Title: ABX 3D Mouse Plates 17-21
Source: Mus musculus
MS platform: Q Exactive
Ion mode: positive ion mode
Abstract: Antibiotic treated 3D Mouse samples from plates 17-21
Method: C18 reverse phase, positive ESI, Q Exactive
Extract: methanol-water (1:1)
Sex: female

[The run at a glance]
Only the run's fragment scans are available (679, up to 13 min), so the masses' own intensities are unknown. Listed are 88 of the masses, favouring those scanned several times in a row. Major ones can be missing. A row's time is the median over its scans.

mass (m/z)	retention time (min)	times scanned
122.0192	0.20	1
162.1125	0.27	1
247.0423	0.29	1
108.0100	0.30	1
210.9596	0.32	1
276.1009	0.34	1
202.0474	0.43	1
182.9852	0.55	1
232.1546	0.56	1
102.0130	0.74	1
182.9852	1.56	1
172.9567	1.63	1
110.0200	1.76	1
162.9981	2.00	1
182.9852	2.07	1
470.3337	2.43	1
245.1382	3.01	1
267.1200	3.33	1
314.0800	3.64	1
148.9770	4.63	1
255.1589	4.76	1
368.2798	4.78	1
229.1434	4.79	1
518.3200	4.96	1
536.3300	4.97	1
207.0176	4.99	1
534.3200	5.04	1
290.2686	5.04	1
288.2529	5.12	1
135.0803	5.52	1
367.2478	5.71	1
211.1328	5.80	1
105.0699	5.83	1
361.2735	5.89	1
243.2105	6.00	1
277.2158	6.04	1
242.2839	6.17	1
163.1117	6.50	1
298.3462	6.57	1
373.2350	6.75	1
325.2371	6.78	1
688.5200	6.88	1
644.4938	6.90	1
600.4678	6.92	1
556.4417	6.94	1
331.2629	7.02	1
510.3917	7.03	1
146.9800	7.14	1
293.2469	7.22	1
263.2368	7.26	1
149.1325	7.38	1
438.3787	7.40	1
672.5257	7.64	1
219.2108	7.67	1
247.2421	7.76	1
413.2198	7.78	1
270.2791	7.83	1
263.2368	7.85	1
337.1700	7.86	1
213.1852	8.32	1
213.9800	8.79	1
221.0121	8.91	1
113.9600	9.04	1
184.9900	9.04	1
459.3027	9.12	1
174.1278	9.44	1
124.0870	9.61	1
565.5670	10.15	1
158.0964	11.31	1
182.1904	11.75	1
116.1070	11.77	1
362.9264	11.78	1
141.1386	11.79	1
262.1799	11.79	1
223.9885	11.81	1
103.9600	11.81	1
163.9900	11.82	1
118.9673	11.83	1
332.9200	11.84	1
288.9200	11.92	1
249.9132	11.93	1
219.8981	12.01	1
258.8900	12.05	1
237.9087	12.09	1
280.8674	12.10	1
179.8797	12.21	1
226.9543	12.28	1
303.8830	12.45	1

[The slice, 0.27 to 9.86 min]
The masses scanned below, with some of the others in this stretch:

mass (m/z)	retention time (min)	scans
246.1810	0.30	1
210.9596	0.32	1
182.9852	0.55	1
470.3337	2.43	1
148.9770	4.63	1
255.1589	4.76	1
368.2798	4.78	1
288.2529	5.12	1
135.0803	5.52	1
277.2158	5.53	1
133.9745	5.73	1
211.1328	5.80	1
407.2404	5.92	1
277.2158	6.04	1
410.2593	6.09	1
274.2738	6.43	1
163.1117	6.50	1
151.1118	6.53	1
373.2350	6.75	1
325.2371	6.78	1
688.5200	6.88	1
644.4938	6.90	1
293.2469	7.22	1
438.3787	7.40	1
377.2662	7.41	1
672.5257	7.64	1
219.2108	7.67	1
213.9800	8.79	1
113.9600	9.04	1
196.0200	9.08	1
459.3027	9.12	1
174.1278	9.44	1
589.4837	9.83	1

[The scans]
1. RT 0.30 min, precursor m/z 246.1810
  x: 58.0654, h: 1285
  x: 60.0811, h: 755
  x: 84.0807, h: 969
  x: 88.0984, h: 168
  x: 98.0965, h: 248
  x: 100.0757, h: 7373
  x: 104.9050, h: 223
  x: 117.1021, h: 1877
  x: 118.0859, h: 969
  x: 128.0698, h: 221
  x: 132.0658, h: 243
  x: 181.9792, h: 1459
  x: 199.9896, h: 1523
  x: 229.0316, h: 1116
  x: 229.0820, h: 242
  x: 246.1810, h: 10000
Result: Ion formula C11H24N3O3+; adduct and structure open. (p = 1.00). Likely class: Carboxylic acids and derivatives.
Ranked candidates for C11H24N3O3 [M]+:
  C[N+](C)(C)CC(=O)NCCCCC(N)C(=O)O: 0.22
  C[N+](C)(C)CC(=O)NC(CCCCN)C(=O)O (in silico): 0.12
  other: 0.66
Peaks:
  246.1810 precursor
  118.0859 C5H12NO2+
  117.1021 C5H13N2O+
  100.0757 C5H10NO+
  84.0807 C5H10N+
  60.0811 C3H10N+
  58.0654 C3H8N+

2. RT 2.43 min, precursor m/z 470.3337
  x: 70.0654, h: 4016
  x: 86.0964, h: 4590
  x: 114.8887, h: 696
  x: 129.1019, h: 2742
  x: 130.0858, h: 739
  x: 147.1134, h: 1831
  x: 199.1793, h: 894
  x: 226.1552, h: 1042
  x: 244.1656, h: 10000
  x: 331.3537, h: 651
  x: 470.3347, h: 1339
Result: C23H44N5O5+; most likely C23H43N5O5 as [M+H]+. No structure assigned. (p = 0.97). Likely class: Polypeptides.
Peaks:
  470.3347 precursor
  244.1656 C11H22N3O3+
  226.1552 C11H20N3O2+
  147.1134 C6H15N2O2+
  130.0858 C6H12NO2+
  129.1019 C6H13N2O+
  86.0964 C5H12N+
  70.0654 C4H8N+

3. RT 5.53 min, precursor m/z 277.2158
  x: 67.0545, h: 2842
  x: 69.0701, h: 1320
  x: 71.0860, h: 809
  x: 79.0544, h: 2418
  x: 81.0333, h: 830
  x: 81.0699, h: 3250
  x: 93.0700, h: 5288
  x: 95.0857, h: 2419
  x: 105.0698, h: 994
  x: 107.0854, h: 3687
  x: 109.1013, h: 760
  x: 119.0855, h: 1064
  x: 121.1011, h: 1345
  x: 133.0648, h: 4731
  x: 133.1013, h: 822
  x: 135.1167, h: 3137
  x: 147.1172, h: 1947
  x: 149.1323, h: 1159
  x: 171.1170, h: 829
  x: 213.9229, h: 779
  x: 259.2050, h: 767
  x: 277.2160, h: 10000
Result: Tentatively the lipid FA 18:3;O (C18H30O3, [M+H-H2O]+). (p = 0.69).
Peaks:
  277.2160 precursor
  259.2050 C18H27O+
  149.1323 C11H17+
  147.1172 C11H15+
  135.1167 C10H15+
  133.1013 C10H13+
  133.0648 C9H9O+
  121.1011 C9H13+
  119.0855 C9H11+
  109.1013 C8H13+
  107.0854 C8H11+
  105.0698 C8H9+
  95.0857 C7H11+
  93.0700 C7H9+
  81.0699 C6H9+
  81.0333 C5H5O+
  79.0544 C6H7+
  71.0860 C5H11+
  69.0701 C5H9+
  67.0545 C5H7+

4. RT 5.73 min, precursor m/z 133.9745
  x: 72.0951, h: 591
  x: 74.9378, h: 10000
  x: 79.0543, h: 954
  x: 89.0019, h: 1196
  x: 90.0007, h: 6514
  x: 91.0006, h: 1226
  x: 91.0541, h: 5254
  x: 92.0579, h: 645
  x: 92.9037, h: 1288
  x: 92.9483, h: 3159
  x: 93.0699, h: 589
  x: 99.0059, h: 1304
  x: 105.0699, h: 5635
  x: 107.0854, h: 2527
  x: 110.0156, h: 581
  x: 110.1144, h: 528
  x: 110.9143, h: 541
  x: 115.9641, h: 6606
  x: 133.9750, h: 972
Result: Reads as nickel adduct ion (NiC2H6NO2+). (p = 0.65)

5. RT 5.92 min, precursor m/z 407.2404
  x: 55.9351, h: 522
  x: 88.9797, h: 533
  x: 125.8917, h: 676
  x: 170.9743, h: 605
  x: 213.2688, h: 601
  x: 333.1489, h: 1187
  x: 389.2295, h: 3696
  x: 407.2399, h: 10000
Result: Tentative composition C21H36NaO6+.

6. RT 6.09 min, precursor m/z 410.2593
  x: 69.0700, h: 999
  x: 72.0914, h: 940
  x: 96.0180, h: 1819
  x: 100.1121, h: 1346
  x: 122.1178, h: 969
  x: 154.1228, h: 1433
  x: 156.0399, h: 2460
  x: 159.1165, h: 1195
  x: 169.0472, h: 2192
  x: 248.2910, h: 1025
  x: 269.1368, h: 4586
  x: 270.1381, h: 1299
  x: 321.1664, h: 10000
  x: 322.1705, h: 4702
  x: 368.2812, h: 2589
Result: Tentative composition C21H38NaO6+. The selected precursor is its M+1 isotope peak. (p = 0.79)

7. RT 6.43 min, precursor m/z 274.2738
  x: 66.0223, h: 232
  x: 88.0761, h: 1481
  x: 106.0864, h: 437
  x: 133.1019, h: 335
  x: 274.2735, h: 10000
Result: C16H36NO2+; most likely C16H35NO2 as [M+H]+. No structure assigned. (p = 0.97).
Ranked candidates:
  Lauryldiethanolamine, CCCCCCCCCCCCN(CCO)CCO as [M+H]+: 0.44
  Palmitic acid, CCCCCCCCCCCCCCCC(=O)O as [M+NH4]+: 0.15
  other: 0.41
Peaks:
  274.2735 precursor
  106.0864 C4H12NO2+
  88.0761 C4H10NO+

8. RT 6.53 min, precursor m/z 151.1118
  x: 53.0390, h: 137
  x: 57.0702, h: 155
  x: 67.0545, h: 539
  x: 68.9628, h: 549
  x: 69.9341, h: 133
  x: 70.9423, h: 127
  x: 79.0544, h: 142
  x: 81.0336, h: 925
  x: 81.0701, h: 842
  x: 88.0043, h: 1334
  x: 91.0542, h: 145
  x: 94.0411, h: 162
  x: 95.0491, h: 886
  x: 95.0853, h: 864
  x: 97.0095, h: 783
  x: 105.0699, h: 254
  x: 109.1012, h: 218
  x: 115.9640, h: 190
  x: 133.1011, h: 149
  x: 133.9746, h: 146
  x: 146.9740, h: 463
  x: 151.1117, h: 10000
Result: Ion formula C10H15O+; adduct and structure open. (p = 1.00).
Peaks:
  151.1117 precursor
  133.1011 C10H13+
  109.1012 C8H13+
  105.0699 C8H9+
  95.0853 C7H11+
  95.0491 C6H7O+
  94.0411 C6H6O+•
  91.0542 C7H7+
  81.0701 C6H9+
  81.0336 C5H5O+
  79.0544 C6H7+
  67.0545 C5H7+
  57.0702 C4H9+
  53.0390 C4H5+

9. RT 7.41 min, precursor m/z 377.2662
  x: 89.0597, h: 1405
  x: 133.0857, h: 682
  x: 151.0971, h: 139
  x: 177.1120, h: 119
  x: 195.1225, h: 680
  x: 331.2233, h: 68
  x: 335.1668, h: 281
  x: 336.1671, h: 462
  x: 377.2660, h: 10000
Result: Ion formula C21H38NaO4+; adduct and structure open. This ion alone may not settle the call. (p = 0.92).
Peaks:
  377.2660 precursor
  331.2233 C19H32NaO3+
  151.0971 C6H15O4+

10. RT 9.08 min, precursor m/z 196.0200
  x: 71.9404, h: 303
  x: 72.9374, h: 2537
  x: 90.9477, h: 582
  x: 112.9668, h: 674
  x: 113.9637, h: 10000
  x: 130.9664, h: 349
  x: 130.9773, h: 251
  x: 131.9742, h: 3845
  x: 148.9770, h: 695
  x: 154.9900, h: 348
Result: Likely inorganic or metal-containing ion. (p = 0.80)

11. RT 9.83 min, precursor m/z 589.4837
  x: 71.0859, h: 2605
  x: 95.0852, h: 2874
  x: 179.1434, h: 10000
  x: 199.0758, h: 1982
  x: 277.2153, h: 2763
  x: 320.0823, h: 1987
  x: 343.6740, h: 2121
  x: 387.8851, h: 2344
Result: Formula candidates: C37H65O5+ 0.40. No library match.

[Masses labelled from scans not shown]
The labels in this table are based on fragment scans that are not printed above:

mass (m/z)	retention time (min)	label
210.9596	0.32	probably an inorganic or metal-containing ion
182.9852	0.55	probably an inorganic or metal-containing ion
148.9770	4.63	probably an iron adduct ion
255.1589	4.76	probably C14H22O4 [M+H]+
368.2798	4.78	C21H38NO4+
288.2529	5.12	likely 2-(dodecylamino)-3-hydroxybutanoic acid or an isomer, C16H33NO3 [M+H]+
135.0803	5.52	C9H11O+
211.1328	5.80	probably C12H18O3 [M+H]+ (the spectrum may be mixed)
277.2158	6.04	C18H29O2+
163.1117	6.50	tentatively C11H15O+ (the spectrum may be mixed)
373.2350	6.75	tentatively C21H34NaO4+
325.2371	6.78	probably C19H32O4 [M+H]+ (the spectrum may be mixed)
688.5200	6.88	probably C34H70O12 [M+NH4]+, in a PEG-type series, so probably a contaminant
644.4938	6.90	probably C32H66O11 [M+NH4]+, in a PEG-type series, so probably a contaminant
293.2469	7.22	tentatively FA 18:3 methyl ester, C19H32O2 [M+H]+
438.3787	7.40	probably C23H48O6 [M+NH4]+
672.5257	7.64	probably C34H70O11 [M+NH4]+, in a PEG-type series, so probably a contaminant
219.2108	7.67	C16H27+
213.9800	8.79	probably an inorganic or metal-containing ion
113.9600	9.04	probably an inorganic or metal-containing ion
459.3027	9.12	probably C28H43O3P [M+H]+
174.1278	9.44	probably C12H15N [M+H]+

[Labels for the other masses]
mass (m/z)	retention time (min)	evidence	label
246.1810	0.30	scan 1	C11H24N3O3+
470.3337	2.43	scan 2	probably C23H43N5O5 [M+H]+
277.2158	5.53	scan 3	tentatively FA 18:3;O, C18H30O3 [M+H-H2O]+
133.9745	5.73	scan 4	probably a nickel adduct ion
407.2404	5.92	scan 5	tentatively C21H36NaO6+
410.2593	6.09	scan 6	perhaps an isotope peak of C21H38NaO6+
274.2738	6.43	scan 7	probably C16H35NO2 [M+H]+
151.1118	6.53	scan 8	C10H15O+
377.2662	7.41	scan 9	probably C21H38NaO4+
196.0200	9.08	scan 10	probably an inorganic or metal-containing ion
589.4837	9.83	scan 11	no label